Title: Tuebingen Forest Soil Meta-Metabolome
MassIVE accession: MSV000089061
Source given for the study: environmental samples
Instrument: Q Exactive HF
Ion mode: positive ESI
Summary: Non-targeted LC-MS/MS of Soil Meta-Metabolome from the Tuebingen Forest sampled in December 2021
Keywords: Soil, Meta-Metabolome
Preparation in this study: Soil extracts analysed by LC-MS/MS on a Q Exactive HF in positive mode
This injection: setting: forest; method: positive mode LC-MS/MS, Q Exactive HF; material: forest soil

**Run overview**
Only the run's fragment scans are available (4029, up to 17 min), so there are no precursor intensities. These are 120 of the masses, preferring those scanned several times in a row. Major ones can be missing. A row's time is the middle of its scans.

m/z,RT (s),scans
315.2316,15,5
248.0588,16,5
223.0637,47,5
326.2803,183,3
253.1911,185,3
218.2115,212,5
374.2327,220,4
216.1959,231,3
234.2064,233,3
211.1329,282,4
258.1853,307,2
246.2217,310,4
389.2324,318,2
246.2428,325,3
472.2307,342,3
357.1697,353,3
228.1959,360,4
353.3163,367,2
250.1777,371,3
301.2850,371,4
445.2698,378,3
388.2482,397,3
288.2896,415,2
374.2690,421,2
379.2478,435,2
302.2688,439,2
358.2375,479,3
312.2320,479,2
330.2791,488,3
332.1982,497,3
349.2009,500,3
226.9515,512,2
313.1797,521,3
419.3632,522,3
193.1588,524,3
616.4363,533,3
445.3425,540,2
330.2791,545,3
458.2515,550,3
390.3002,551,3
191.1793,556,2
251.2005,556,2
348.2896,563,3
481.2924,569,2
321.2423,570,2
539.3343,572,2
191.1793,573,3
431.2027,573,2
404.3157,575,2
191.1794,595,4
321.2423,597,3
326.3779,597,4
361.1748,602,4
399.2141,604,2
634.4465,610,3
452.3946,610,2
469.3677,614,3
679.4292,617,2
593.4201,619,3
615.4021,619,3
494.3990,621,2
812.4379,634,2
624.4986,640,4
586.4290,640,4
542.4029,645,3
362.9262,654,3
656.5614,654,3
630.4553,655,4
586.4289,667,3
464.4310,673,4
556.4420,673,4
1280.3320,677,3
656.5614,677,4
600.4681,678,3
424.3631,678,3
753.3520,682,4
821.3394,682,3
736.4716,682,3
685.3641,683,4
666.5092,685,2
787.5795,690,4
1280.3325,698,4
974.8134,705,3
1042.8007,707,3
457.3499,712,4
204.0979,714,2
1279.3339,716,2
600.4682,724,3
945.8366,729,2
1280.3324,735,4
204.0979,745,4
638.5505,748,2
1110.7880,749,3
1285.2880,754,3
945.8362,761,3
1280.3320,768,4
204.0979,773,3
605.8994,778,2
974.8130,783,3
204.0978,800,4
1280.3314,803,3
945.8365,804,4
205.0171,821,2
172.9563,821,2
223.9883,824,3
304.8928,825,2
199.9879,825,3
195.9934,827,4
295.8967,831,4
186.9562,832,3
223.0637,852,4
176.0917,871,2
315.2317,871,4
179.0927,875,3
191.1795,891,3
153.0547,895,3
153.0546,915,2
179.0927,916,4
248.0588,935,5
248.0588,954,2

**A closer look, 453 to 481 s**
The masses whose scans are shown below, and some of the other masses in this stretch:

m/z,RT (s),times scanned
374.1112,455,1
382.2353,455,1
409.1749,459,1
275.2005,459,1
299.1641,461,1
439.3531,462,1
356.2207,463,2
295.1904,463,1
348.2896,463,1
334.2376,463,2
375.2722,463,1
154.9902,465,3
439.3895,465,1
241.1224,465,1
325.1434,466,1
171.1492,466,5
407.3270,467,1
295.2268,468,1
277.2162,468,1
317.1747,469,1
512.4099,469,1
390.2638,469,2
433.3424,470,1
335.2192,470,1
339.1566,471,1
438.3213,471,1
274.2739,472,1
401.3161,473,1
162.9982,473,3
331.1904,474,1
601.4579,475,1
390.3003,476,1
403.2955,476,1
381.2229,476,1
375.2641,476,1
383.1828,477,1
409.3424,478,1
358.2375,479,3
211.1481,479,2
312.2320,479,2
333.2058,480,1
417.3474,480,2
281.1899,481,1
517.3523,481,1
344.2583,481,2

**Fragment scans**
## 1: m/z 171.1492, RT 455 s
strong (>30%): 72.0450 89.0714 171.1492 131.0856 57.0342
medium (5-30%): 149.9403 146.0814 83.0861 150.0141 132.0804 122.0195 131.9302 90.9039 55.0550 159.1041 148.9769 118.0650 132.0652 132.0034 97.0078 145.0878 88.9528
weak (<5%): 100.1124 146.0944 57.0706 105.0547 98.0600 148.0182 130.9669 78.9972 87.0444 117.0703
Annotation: C9H19N2O+; most likely C9H18N2O as [M+H]+. No structure assigned. (p = 0.72).
Peaks:
171.1492: C9H19N2O+ (precursor)
100.1124: C6H14N+
98.0600: C5H8NO+
89.0714: C3H9N2O+
83.0861: C6H11+
72.0450: C3H6NO+
57.0706: C4H9+
57.0342: C3H5O+
55.0550: C4H7+

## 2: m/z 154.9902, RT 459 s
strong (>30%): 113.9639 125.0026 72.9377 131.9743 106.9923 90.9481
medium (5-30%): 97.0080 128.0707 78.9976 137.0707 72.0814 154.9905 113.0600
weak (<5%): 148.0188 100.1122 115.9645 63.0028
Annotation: Likely iron adduct ion: FeC4H7N2O+. (p = 0.90)

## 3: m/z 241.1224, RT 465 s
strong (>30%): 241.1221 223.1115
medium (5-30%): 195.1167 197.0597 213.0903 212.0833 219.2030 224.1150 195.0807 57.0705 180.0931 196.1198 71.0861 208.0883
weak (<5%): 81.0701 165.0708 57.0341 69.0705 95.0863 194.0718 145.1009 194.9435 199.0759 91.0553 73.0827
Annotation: C16H17O2+; most likely C16H16O2 as [M+H]+. No structure assigned. (p = 0.79).
Peaks:
241.1221: C16H17O2+ (precursor)
223.1115: C16H15O+
212.0833: C14H12O2+•
208.0883: C15H12O+•
199.0759: C13H11O2+
197.0597: C13H9O2+
195.1167: C15H15+
195.0807: C14H11O+
180.0931: C14H12+•
165.0708: C13H9+
145.1009: C11H13+
95.0863: C7H11+
91.0553: C7H7+
81.0701: C6H9+
71.0861: C5H11+
69.0705: C5H9+
57.0705: C4H9+
57.0341: C3H5O+

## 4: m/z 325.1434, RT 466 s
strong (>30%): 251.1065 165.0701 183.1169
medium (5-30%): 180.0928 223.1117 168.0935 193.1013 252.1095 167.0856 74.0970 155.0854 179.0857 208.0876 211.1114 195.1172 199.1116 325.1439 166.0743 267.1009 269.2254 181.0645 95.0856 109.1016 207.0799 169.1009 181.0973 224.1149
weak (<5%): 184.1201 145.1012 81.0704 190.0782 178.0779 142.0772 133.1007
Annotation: Ion formula C20H21O4+; adduct and structure open. (p = 0.95).
Peaks:
325.1439: C20H21O4+ (precursor)
251.1065: C17H15O2+
223.1117: C16H15O+
211.1114: C15H15O+
207.0799: C15H11O+
199.1116: C14H15O+
195.1172: C15H15+
193.1013: C15H13+
183.1169: C14H15+
181.0645: C13H9O+
180.0928: C14H12+•
179.0857: C14H11+
169.1009: C13H13+
168.0935: C13H12+•
167.0856: C13H11+
165.0701: C13H9+
155.0854: C12H11+
145.1012: C11H13+
109.1016: C8H13+
95.0856: C7H11+
81.0704: C6H9+

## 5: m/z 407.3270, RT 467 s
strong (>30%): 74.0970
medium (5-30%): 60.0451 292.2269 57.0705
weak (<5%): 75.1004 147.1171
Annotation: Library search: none. Tentative formulas, best first: C24H43N2O3+ 0.42. Fragments with one fitting formula: 74.0970 C4H12N+.

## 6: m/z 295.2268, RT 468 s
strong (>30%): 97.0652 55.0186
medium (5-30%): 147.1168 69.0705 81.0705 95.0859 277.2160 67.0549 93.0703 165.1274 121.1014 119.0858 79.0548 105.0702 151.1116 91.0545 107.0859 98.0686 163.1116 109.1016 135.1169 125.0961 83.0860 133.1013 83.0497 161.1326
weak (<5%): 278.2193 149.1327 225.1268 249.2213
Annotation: C18H31O3+; most likely C18H30O3 as [M+H]+. No structure assigned. (p = 0.74).
Peaks:
277.2160: C18H29O2+
249.2213: C17H29O+
165.1274: C11H17O+
163.1116: C11H15O+
161.1326: C12H17+
151.1116: C10H15O+
149.1327: C11H17+
147.1168: C11H15+
135.1169: C10H15+
125.0961: C8H13O+
119.0858: C9H11+
109.1016: C8H13+
107.0859: C8H11+
105.0702: C8H9+
97.0652: C6H9O+
95.0859: C7H11+
93.0703: C7H9+
91.0545: C7H7+
83.0860: C6H11+
83.0497: C5H7O+
81.0705: C6H9+
79.0548: C6H7+
69.0705: C5H9+
67.0549: C5H7+
55.0186: C3H3O+

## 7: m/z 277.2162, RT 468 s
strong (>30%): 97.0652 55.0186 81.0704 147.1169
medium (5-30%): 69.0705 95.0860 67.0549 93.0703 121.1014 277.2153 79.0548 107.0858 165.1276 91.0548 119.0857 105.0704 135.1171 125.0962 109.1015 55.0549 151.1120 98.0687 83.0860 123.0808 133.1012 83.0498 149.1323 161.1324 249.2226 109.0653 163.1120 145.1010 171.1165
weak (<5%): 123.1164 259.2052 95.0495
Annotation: Ion formula C18H29O2+; adduct and structure open. (p = 1.00).
Peaks:
277.2153: C18H29O2+ (precursor)
249.2226: C17H29O+
165.1276: C11H17O+
163.1120: C11H15O+
161.1324: C12H17+
151.1120: C10H15O+
149.1323: C11H17+
147.1169: C11H15+
145.1010: C11H13+
135.1171: C10H15+
125.0962: C8H13O+
123.1164: C9H15+
123.0808: C8H11O+
119.0857: C9H11+
109.1015: C8H13+
109.0653: C7H9O+
107.0858: C8H11+
105.0704: C8H9+
97.0652: C6H9O+
95.0860: C7H11+
95.0495: C6H7O+
93.0703: C7H9+
91.0548: C7H7+
83.0860: C6H11+
83.0498: C5H7O+
81.0704: C6H9+
79.0548: C6H7+
69.0705: C5H9+
67.0549: C5H7+
55.0549: C4H7+
55.0186: C3H3O+

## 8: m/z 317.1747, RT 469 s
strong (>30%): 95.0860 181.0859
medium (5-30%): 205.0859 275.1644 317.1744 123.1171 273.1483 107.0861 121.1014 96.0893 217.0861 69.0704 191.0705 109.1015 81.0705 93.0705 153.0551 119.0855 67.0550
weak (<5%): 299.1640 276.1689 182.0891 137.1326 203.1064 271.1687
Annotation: Ion formula C19H25O4+; adduct and structure open. (p = 0.97).
Peaks:
317.1744: C19H25O4+ (precursor)
299.1640: C19H23O3+
275.1644: C17H23O3+
273.1483: C17H21O3+
217.0861: C13H13O3+
205.0859: C12H13O3+
203.1064: C13H15O2+
191.0705: C11H11O3+
181.0859: C10H13O3+
153.0551: C8H9O3+
137.1326: C10H17+
123.1171: C9H15+
119.0855: C9H11+
109.1015: C8H13+
107.0861: C8H11+
95.0860: C7H11+
93.0705: C7H9+
81.0705: C6H9+
69.0704: C5H9+
67.0550: C5H7+

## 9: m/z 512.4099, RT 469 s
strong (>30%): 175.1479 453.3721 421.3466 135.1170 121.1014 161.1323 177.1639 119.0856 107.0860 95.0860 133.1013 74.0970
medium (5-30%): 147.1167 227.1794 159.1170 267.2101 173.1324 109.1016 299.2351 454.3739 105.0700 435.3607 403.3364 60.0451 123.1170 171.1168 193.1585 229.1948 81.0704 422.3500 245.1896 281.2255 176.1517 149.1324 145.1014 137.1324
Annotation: C33H54NO3+; most likely C33H53NO3 as [M+H]+. No structure assigned. (p = 0.77).
Peaks:
421.3466: C30H45O+
403.3364: C30H43+
245.1896: C17H25O+
229.1948: C17H25+
227.1794: C17H23+
193.1585: C13H21O+
177.1639: C13H21+
175.1479: C13H19+
173.1324: C13H17+
171.1168: C13H15+
161.1323: C12H17+
159.1170: C12H15+
149.1324: C11H17+
147.1167: C11H15+
145.1014: C11H13+
137.1324: C10H17+
135.1170: C10H15+
123.1170: C9H15+
119.0856: C9H11+
109.1016: C8H13+
107.0860: C8H11+
105.0700: C8H9+
95.0860: C7H11+
81.0704: C6H9+
74.0970: C4H12N+
60.0451: C2H6NO+

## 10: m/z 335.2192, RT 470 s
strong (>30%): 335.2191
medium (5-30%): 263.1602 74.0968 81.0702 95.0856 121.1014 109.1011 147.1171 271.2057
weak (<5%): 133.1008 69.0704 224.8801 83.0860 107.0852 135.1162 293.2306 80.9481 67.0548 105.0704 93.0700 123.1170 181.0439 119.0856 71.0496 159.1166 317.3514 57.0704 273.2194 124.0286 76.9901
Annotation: Ion formula probably C18H32NaO4+. This spectrum alone may not be enough to confirm it. (p = 0.70).
Peaks:
335.2191: C18H32NaO4+ (precursor)
273.2194: C17H30NaO+
159.1166: C12H15+
147.1171: C11H15+
135.1162: C10H15+
123.1170: C9H15+
119.0856: C9H11+
109.1011: C8H13+
107.0852: C8H11+
105.0704: C8H9+
95.0856: C7H11+
93.0700: C7H9+
83.0860: C6H11+
81.0702: C6H9+
71.0496: C4H7O+
69.0704: C5H9+
67.0548: C5H7+
57.0704: C4H9+

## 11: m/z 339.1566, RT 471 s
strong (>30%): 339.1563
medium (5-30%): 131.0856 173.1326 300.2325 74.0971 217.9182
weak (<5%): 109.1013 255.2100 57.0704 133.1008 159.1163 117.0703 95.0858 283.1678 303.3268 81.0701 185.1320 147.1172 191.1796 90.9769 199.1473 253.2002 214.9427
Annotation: Ion formula C19H24NaO4+; adduct and structure open. This ion alone may not settle the call. (p = 0.95).
Peaks:
339.1563: C19H24NaO4+ (precursor)
283.1678: C17H24NaO2+
185.1320: C14H17+
173.1326: C13H17+
159.1163: C12H15+
147.1172: C11H15+
131.0856: C10H11+
117.0703: C9H9+
109.1013: C8H13+
95.0858: C7H11+
81.0701: C6H9+
57.0704: C4H9+

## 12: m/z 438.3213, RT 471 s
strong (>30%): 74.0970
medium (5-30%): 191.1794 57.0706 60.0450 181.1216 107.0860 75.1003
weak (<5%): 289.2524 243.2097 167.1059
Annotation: Ion formula C25H44NO5+; adduct and structure open. (p = 0.98).
Peaks:
289.2524: C20H33O+
191.1794: C14H23+
107.0860: C8H11+
57.0706: C4H9+

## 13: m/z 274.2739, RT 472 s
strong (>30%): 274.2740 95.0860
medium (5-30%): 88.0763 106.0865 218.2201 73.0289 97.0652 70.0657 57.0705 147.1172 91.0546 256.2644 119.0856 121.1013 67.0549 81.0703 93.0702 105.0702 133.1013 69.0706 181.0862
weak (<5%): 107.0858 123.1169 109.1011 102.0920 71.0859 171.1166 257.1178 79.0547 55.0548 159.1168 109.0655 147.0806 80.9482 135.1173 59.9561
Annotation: Ion formula C16H36NO2+; adduct and structure open. (p = 1.00).
Peaks:
274.2740: C16H36NO2+ (precursor)
256.2644: C16H34NO+
135.1173: C10H15+
123.1169: C9H15+
109.1011: C8H13+
107.0858: C8H11+
97.0652: C6H9O+
95.0860: C7H11+
93.0702: C7H9+
81.0703: C6H9+
79.0547: C6H7+
73.0289: C3H5O2+
71.0859: C5H11+
69.0706: C5H9+
67.0549: C5H7+
57.0705: C4H9+
55.0548: C4H7+

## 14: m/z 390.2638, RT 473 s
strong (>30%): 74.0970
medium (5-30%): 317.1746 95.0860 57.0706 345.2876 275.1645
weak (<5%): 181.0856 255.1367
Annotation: Ion formula C23H36NO4+; adduct and structure open. (p = 0.98).
Peaks:
317.1746: C19H25O4+
275.1645: C17H23O3+
181.0856: C10H13O3+
95.0860: C7H11+
74.0970: C4H12N+
57.0706: C4H9+

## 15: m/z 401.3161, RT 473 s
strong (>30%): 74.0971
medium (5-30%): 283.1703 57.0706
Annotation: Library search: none. Tentative formulas, best first: C25H41N2O2+ 0.68. The first would be C25H40N2O2 as [M+H]+. If C25H41N2O2+: fragments: 74.0971 C4H12N+, 57.0706 C4H9+.

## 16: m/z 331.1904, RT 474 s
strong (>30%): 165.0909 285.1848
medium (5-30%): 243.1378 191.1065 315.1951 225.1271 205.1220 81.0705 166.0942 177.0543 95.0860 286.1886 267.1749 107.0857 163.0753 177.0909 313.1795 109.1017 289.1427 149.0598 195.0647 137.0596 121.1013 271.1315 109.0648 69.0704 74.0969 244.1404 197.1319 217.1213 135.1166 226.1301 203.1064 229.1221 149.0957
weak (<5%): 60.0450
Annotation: C20H27O4+; most likely C20H26O4 as [M+H]+. No structure assigned. (p = 0.87).
Peaks:
285.1848: C19H25O2+
267.1749: C19H23O+
243.1378: C16H19O2+
229.1221: C15H17O2+
225.1271: C16H17O+
205.1220: C13H17O2+
203.1064: C13H15O2+
195.0647: C10H11O4+
191.1065: C12H15O2+
177.0909: C11H13O2+
177.0543: C10H9O3+
165.0909: C10H13O2+
163.0753: C10H11O2+
149.0957: C10H13O+
149.0598: C9H9O2+
137.0596: C8H9O2+
135.1166: C10H15+
109.1017: C8H13+
109.0648: C7H9O+
107.0857: C8H11+
95.0860: C7H11+
81.0705: C6H9+
69.0704: C5H9+

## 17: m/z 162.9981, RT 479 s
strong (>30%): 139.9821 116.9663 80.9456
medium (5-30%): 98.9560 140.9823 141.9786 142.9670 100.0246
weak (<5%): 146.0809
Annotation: Likely inorganic or metal-containing ion. (p = 0.80)

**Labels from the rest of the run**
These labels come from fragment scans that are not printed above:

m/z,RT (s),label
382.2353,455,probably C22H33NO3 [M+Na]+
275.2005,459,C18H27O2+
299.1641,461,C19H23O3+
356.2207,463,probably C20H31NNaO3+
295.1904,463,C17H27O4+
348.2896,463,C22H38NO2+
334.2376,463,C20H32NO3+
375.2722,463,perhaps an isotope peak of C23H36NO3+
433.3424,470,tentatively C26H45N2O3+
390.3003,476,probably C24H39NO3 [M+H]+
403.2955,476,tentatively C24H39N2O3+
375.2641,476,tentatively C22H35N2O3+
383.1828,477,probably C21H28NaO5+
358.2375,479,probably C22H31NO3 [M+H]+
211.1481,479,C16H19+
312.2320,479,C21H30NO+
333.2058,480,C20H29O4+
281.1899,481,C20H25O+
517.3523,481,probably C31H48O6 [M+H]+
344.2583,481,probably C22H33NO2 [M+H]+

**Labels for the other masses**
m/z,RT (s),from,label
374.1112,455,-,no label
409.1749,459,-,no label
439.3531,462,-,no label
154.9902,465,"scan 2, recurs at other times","probably an iron adduct ion (perhaps background, or a peak's tail)"
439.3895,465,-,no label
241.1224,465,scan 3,probably C16H16O2 [M+H]+
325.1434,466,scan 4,C20H21O4+
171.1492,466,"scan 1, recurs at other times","probably C9H18N2O [M+H]+ (perhaps background, or a peak's tail)"
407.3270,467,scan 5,no label
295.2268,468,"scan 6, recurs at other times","probably C18H30O3 [M+H]+ (perhaps background, or a peak's tail)"
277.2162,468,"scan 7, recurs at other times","C18H29O2+ (perhaps background, or a peak's tail)"
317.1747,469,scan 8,C19H25O4+
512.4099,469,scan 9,probably C33H53NO3 [M+H]+
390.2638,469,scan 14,C23H36NO4+
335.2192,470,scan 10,tentatively C18H32NaO4+
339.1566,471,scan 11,probably C19H24NaO4+
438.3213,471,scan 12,C25H44NO5+
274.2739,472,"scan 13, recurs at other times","C16H36NO2+ (perhaps background, or a peak's tail)"
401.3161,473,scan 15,no label
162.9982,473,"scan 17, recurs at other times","probably an inorganic or metal-containing ion (perhaps background, or a peak's tail)"
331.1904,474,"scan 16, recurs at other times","probably C20H26O4 [M+H]+ (perhaps background, or a peak's tail)"
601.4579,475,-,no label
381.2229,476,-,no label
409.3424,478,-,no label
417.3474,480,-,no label